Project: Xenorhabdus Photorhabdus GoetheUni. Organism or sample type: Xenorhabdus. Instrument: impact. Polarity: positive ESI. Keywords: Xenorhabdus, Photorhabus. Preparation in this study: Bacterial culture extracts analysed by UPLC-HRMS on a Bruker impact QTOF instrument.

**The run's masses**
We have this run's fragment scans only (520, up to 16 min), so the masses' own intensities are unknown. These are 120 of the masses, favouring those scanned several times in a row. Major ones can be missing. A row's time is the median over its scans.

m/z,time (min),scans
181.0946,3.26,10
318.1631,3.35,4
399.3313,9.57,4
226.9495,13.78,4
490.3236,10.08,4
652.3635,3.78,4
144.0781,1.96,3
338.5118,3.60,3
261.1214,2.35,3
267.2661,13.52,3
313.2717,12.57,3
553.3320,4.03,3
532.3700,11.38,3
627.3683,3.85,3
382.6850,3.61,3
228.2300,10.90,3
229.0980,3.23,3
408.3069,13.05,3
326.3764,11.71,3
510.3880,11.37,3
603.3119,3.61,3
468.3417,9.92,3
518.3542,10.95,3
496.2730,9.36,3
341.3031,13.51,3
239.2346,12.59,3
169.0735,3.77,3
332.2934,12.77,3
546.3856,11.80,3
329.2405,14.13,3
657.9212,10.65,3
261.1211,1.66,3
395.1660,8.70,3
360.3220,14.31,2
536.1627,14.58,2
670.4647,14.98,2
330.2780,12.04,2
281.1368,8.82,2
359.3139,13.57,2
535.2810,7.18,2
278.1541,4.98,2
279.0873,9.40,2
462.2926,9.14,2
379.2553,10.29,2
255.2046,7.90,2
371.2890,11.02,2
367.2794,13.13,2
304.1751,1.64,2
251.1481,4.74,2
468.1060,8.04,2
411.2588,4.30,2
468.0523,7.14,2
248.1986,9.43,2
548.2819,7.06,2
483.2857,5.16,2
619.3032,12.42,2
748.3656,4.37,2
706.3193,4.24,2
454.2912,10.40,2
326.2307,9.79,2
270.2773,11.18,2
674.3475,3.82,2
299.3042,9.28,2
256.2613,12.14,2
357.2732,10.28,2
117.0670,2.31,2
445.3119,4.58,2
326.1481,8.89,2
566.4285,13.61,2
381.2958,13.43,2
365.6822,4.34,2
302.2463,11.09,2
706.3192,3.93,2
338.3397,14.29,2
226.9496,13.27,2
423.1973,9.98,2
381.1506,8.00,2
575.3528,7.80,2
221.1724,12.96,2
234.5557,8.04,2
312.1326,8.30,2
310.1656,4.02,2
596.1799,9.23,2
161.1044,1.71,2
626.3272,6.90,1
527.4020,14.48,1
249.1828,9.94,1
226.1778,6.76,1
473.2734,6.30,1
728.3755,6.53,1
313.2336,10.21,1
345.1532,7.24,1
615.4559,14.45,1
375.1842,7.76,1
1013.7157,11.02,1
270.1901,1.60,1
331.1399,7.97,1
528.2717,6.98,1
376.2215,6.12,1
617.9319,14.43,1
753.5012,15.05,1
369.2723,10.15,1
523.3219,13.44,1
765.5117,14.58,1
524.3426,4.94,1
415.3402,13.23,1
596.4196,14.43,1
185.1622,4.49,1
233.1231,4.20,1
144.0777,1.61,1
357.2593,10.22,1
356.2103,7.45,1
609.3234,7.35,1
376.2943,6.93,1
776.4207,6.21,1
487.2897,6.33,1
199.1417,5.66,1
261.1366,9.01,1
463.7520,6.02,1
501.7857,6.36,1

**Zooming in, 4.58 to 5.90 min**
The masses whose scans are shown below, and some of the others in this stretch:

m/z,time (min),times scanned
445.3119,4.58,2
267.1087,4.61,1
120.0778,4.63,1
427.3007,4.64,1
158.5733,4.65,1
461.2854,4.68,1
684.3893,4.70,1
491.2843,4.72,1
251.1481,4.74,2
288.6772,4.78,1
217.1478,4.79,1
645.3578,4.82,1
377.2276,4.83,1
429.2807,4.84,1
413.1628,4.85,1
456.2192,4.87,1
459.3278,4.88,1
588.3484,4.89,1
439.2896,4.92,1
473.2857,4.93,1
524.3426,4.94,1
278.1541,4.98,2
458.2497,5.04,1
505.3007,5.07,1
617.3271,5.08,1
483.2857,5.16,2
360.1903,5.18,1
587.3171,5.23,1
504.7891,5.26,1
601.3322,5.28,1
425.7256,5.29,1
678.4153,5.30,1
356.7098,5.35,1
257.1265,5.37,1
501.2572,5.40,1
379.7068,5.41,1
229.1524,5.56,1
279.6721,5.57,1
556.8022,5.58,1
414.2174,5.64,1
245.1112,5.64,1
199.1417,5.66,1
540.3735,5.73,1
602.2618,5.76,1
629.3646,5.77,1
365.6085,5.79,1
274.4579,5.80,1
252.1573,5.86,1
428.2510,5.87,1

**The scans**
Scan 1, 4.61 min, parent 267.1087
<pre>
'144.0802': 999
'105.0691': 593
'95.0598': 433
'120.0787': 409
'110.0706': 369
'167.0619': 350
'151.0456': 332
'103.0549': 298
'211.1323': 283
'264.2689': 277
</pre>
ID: Best ion formula, uncertain: C14H16N2NaO2+.

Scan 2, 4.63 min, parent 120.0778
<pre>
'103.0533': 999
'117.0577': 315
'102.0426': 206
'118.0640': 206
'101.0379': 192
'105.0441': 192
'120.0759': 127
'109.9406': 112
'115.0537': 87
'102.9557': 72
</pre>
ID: Small ions: 118.0640 C8H8N+.

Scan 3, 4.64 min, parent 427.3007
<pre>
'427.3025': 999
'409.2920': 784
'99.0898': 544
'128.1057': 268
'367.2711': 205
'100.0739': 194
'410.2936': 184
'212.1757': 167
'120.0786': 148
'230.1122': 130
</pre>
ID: Small ions: 99.0898 C5H11N2+.

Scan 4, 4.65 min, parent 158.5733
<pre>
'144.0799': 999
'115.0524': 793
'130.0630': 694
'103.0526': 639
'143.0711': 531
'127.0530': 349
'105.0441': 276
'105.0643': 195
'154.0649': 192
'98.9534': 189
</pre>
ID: Unassigned.

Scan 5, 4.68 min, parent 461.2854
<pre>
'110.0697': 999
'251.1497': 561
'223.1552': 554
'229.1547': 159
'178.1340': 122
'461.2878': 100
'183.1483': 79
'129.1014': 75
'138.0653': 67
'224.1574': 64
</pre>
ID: Best ion formula, uncertain: C23H37N6O4+.
Peak formulas, by exact mass: 461.2878: C23H37N6O4+ precursor | 251.1497: C14H21NO3+• | 229.1547: C14H19N3+• | 223.1552: C13H21NO2+• | 183.1483: C10H19N2O+ | 178.1340: C12H18O+• | 138.0653: C6H8N3O+ | 129.1014: C6H13N2O+ | 110.0697: C5H8N3+

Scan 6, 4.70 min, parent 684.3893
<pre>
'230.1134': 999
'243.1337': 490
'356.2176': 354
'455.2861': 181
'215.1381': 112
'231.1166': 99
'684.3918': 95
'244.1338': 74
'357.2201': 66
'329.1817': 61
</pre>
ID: Likely formula C31H53N7O10 ([M+H]+, ion C31H54N7O10+). Class: Carboxylic acids and derivatives.
Peak formulas, by exact mass: 684.3918: C31H54N7O10+ precursor | 455.2861: C27H39N2O4+ | 243.1337: C12H15N6+ | 230.1134: C10H12N7+ | 215.1381: C10H19N2O3+

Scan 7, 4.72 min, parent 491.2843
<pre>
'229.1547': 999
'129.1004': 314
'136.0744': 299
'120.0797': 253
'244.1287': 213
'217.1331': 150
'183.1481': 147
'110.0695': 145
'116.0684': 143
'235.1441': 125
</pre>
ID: Likely formula C25H38N4O6 ([M+H]+, ion C25H39N4O6+).
Peak formulas, by exact mass: 229.1547: C14H19N3+• | 183.1481: C10H19N2O+ | 136.0744: C8H10NO+ | 129.1004: C6H13N2O+ | 120.0797: C8H10N+ | 110.0695: C5H8N3+

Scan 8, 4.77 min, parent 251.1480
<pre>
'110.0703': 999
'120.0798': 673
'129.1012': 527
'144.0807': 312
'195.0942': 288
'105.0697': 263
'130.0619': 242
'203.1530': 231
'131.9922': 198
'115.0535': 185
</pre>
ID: Small ions: 120.0798 C8H10N+, 105.0697 C8H9+.

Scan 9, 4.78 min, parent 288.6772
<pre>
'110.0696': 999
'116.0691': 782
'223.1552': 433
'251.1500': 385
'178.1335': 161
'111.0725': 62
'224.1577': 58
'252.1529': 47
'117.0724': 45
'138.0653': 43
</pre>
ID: Unassigned.

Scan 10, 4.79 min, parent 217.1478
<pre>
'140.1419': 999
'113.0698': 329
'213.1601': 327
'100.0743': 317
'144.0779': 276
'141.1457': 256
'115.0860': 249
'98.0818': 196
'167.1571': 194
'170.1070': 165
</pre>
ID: Small ions: 140.1419 C9H18N+.

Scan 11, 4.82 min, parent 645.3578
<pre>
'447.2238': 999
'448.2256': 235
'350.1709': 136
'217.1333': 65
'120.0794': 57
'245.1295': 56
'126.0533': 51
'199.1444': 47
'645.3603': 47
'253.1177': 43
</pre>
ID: Likely formula C32H48N6O8 ([M+H]+, ion C32H49N6O8+). Class: Polypeptides.
Possible structures for C32H48N6O8 [M+H]+ (probability): CC(C)C(N)C(=O)NC(C(=O)N1CCCC1C(=O)N1CCCC1C(=O)NC(Cc1ccccc1)C(=O)NC(CO)C(=O)O)C(C)C (in silico) (0.09) | CCC(N)C(=O)NC(C(=O)N1CCCC1C(=O)N1CCCC1C(=O)NC(Cc1ccccc1)C(=O)NC(CO)C(=O)O)C(C)CC (in silico) (0.05) | not listed (0.86)
Peak formulas, by exact mass: 645.3603: C32H49N6O8+ precursor | 447.2238: C24H33NO7+• | 350.1709: C22H24NO3+ | 253.1177: C13H13N6+ | 245.1295: C19H17+ | 126.0533: C6H8NO2+ | 120.0794: C8H10N+

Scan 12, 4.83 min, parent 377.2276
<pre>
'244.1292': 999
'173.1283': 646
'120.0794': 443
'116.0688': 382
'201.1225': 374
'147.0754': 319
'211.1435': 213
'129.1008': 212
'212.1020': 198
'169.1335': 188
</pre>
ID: Small ions: 120.0794 C8H10N+, 116.0688 C5H10NO2+.

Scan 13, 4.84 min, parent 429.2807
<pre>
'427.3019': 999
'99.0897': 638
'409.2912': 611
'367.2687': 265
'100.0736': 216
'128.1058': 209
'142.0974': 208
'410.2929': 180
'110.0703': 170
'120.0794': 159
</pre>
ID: Small ions: 120.0794 C8H10N+.

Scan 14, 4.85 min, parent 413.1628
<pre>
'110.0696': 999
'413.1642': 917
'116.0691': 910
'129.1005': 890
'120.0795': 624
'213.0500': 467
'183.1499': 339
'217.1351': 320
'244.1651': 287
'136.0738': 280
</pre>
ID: Small ions: 120.0795 C8H10N+, 116.0691 C5H10NO2+, 110.0696 C5H8N3+.

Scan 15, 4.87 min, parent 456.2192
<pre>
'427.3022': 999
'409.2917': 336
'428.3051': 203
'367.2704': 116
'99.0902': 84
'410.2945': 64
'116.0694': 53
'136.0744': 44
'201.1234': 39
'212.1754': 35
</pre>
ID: Small ions: 116.0694 C5H10NO2+, 99.0902 C5H11N2+.

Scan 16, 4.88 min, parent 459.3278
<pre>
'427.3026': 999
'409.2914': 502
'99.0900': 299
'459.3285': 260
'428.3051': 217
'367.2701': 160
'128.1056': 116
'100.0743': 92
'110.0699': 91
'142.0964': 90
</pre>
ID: Small ions: 110.0699 C5H8N3+, 99.0900 C5H11N2+. Ranked ion formulas (unconfirmed): C26H43N4O3+, score 0.09.

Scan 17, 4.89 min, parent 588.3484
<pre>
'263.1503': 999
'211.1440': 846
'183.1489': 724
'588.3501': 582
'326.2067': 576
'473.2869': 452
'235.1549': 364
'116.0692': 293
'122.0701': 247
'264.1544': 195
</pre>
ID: Small ions: 116.0692 C5H10NO2+.

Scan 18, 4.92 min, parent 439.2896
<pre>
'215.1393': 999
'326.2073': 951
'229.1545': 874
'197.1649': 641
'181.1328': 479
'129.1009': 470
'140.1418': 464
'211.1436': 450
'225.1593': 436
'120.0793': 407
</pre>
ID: Likely formula C22H38N4O5 ([M+H]+, ion C22H39N4O5+). This scan alone may not settle the call.
Peak formulas, by exact mass: 229.1545: C14H19N3+• | 215.1393: C13H17N3+• | 181.1328: C10H17N2O+ | 140.1418: C9H18N+ | 129.1009: C6H13N2O+ | 120.0793: C8H10N+

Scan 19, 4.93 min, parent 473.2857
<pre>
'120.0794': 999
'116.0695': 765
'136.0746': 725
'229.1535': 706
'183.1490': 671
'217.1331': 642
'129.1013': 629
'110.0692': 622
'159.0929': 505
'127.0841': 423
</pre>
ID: Small ions: 136.0746 C8H10NO+, 129.1013 C6H13N2O+, 120.0794 C8H10N+, 116.0695 C5H10NO2+.

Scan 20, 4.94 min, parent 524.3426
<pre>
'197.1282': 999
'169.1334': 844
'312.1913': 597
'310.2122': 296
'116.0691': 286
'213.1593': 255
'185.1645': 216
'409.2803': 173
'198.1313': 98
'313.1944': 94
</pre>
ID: Best ion formula, uncertain: C26H46N5O6+. This scan alone may not settle the call.

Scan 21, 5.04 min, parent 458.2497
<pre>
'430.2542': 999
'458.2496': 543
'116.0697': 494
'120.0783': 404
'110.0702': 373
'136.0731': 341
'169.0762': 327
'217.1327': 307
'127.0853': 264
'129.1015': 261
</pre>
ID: Best ion formula, uncertain: C22H32N7O4+. This scan alone may not settle the call.
Peak formulas, by exact mass: 458.2496: C22H32N7O4+ precursor | 430.2542: C21H32N7O3+ | 217.1327: C13H17N2O+ | 136.0731: C6H8N4+• | 129.1015: C6H13N2O+ | 127.0853: C6H11N2O+ | 116.0697: C5H10NO2+ | 110.0702: C5H8N3+

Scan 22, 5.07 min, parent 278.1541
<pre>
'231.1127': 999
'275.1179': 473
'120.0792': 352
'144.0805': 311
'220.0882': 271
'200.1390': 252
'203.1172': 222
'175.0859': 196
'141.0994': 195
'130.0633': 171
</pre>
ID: Small ions: 130.0633 C9H8N+, 120.0792 C8H10N+.

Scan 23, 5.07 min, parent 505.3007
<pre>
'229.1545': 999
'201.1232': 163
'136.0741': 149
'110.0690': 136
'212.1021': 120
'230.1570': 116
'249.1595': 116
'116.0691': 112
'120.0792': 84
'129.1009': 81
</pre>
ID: Best ion formula, uncertain: C26H41N4O6+.
Peak formulas, by exact mass: 229.1545: C14H19N3+• | 201.1232: C12H15N3+• | 136.0741: C8H10NO+ | 129.1009: C6H13N2O+ | 120.0792: C8H10N+ | 116.0691: C5H10NO2+

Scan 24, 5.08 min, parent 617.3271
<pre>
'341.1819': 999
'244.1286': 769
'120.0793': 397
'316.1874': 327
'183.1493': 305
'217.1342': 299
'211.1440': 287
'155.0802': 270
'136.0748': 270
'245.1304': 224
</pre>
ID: Small ions: 136.0748 C8H10NO+, 120.0793 C8H10N+.

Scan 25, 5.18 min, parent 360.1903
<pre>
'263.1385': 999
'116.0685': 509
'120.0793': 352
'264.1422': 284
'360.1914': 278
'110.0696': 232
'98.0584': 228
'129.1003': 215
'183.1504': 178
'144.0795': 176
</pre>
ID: Likely formula C19H25N3O4 ([M+H]+, ion C19H26N3O4+). This scan alone may not settle the call.
Possible structures for C19H25N3O4 [M+H]+ (probability): Pro-Pro-Phe, O=C(O)C(Cc1ccccc1)NC(=O)C1CCCN1C(=O)C1CCCN1 (0.25) | Pro-Phe-Pro, O=C(NC(Cc1ccccc1)C(=O)N1CCCC1C(=O)O)C1CCCN1 (0.06) | Phe-Pro-Pro, NC(Cc1ccccc1)C(=O)N1CCCC1C(=O)N1CCCC1C(=O)O (0.04) | not listed (0.65)
Peak formulas, by exact mass: 360.1914: C19H26N3O4+ precursor | 263.1385: C17H17N3+• | 144.0795: C10H10N+ | 129.1003: C6H13N2O+ | 120.0793: C8H10N+ | 110.0696: C5H8N3+ | 98.0584: C5H8NO+

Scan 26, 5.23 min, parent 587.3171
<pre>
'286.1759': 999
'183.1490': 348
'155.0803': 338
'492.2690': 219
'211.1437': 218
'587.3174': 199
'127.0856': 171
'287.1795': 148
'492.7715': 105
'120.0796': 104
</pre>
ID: Likely formula C29H42N6O7 ([M+H]+, ion C29H43N6O7+). Class: Polypeptides.
Possible structures for C29H42N6O7 [M+H]+ (probability): CC(C)CC(NC(=O)C1CCCN1C(=O)C(Cc1ccccc1)NC(=O)C1CCCN1C(=O)CN)C(=O)NCC(=O)O (in silico) (0.13) | CCC(C)C(NC(=O)C1CCCN1C(=O)C(Cc1ccccc1)NC(=O)C1CCCN1C(=O)CN)C(=O)NCC(=O)O (in silico) (0.06) | not listed (0.81)
Peak formulas, by exact mass: 587.3174: C29H43N6O7+ precursor | 155.0803: C7H11N2O2+ | 127.0856: C6H11N2O+ | 120.0796: C8H10N+

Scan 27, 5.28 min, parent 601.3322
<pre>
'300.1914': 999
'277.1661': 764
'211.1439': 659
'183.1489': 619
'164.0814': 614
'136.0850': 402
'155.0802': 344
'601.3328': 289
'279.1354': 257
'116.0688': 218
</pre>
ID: Likely formula C30H44N6O7 ([M+H]+, ion C30H45N6O7+). Class: Polypeptides. This scan alone may not settle the call.
Peak formulas, by exact mass: 601.3328: C30H45N6O7+ precursor | 279.1354: C19H19O2+ | 277.1661: C19H21N2+ | 164.0814: C10H12O2+• | 155.0802: C7H11N2O2+ | 136.0850: C7H10N3+ | 116.0688: C5H10NO2+

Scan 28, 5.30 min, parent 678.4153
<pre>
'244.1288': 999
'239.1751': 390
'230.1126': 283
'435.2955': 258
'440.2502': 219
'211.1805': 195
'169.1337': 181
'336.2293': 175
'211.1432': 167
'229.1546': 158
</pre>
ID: No confident match or formula.

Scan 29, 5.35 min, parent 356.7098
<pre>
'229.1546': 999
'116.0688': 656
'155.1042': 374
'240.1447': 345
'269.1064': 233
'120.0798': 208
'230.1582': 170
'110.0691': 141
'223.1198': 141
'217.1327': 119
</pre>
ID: Small ions: 120.0798 C8H10N+, 116.0688 C5H10NO2+.

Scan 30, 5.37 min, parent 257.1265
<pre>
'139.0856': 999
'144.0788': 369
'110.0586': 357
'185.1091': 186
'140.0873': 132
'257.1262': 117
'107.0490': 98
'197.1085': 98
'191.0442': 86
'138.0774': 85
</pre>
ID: Best ion formula, uncertain: C15H17N2O2+.
Peak formulas, by exact mass: 257.1262: C15H17N2O2+ precursor | 144.0788: C10H10N+ | 139.0856: C7H11N2O+ | 110.0586: C6H8NO+ | 107.0490: C7H7O+

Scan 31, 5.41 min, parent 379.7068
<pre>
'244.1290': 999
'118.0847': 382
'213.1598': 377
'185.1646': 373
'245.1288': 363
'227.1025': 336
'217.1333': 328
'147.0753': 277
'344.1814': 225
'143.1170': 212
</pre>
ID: Small ions: 143.1170 C7H15N2O+, 118.0847 C5H12NO2+.

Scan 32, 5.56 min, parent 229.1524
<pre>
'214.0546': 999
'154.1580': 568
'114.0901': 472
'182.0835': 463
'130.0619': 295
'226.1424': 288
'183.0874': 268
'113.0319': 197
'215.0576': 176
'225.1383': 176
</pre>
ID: Best ion formula, uncertain: C11H21N2O3+. This scan alone may not settle the call. Some main peaks are unassigned, so the spectrum may be mixed.

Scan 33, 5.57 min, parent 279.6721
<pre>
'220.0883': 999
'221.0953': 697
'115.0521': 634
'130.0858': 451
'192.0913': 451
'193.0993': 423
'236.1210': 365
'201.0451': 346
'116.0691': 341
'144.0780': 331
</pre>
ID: No annotation.

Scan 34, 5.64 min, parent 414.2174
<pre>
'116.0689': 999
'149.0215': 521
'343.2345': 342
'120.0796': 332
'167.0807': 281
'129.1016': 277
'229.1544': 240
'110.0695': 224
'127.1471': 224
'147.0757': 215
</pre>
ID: Small ions: 129.1016 C6H13N2O+, 127.1471 C9H19+, 120.0796 C8H10N+, 116.0689 C5H10NO2+, 110.0695 C5H8N3+.

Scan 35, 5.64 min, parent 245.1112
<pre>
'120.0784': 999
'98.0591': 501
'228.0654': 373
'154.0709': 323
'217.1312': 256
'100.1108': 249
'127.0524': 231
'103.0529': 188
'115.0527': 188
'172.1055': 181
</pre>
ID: Small ions: 103.0529 C8H7+, 100.1108 C6H14N+.

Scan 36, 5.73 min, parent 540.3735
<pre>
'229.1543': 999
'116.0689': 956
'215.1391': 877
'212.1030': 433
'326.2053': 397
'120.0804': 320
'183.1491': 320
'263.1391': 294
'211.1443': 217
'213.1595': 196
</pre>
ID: Likely formula C27H49N5O6 ([M+H]+, ion C27H50N5O6+). This scan alone may not settle the call.
Peak formulas, by exact mass: 326.2053: C16H28N3O4+ | 229.1543: C14H19N3+• | 215.1391: C13H17N3+• | 120.0804: C8H10N+ | 116.0689: C5H10NO2+

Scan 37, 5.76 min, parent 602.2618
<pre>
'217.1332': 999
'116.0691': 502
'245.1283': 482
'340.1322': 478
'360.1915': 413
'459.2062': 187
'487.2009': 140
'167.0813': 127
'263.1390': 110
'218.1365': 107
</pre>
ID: Likely formula C29H39N5O7S ([M+H]+, ion C29H40N5O7S+).
Possible structures for C29H39N5O7S [M+H]+ (probability): CSCCC(NC(=O)C1CCC(=O)N1)C(=O)N1CCCC1C(=O)NC(Cc1ccccc1)C(=O)N1CCCC1C(=O)O (in silico) (0.22) | not listed (0.78)
Peak formulas, by exact mass: 263.1390: C11H23N2O3S+ | 116.0691: C5H10NO2+

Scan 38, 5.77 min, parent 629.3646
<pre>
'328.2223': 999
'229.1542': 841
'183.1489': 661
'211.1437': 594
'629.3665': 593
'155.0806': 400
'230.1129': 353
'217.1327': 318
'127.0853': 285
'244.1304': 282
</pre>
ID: Unassigned.

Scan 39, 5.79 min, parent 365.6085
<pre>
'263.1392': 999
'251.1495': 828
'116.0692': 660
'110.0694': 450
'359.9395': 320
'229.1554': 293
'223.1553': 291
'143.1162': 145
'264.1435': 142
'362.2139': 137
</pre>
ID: Small ions: 116.0692 C5H10NO2+, 110.0694 C5H8N3+.

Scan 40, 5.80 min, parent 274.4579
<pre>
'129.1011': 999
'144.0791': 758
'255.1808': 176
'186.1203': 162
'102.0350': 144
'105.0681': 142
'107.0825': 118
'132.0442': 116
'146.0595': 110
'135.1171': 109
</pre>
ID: Unknown.

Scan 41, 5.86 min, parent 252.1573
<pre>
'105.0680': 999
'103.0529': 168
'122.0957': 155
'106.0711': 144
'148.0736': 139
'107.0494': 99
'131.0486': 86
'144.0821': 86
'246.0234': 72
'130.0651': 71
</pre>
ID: Likely formula C14H21NO3 ([M+H]+, ion C14H22NO3+).
Peak formulas, by exact mass: 148.0736: C9H10NO+ | 131.0486: C9H7O+ | 122.0957: C8H12N+ | 105.0680: C8H9+ | 103.0529: C8H7+

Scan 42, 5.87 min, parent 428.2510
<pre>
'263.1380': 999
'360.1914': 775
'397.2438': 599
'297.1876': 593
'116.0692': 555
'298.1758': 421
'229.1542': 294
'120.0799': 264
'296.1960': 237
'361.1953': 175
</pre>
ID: Small ions: 120.0799 C8H10N+, 116.0692 C5H10NO2+.

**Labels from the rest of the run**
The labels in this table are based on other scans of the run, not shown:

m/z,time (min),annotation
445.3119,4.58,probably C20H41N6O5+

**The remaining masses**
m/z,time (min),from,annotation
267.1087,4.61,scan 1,tentatively C14H16N2NaO2+
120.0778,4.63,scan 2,no label
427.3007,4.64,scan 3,no label
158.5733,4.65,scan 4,no label
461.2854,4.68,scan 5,tentatively C23H37N6O4+
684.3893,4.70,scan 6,probably C31H53N7O10 [M+H]+
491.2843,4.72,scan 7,probably C25H38N4O6 [M+H]+
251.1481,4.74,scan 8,no label
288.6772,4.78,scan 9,no label
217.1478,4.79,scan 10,no label
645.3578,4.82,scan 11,probably C32H48N6O8 [M+H]+
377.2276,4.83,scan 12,no label
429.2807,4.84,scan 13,no label
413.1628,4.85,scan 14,no label
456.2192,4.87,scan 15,no label
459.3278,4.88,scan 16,no label
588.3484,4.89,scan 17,no label
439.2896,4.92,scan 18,probably C22H38N4O5 [M+H]+
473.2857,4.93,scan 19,no label
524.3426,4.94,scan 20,tentatively C26H46N5O6+
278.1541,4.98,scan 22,no label
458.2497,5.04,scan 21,tentatively C22H32N7O4+
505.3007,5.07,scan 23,tentatively C26H41N4O6+
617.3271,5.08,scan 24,no label
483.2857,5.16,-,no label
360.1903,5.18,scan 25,probably C19H25N3O4 [M+H]+
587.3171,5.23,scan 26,probably C29H42N6O7 [M+H]+
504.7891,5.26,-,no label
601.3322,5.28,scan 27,probably C30H44N6O7 [M+H]+
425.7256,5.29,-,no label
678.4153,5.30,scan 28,no label
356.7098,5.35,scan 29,no label
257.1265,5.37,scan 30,tentatively C15H17N2O2+
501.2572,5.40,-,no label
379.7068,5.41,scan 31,no label
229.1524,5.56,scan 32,tentatively C11H21N2O3+ (the spectrum may be mixed)
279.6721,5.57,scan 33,no label
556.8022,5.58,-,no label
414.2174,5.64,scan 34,no label
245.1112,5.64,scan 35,no label
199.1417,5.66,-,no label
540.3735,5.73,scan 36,probably C27H49N5O6 [M+H]+
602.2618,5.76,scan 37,probably C29H39N5O7S [M+H]+
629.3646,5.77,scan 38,no label
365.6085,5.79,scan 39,no label
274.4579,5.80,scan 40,no label
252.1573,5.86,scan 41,probably C14H21NO3 [M+H]+
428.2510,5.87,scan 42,no label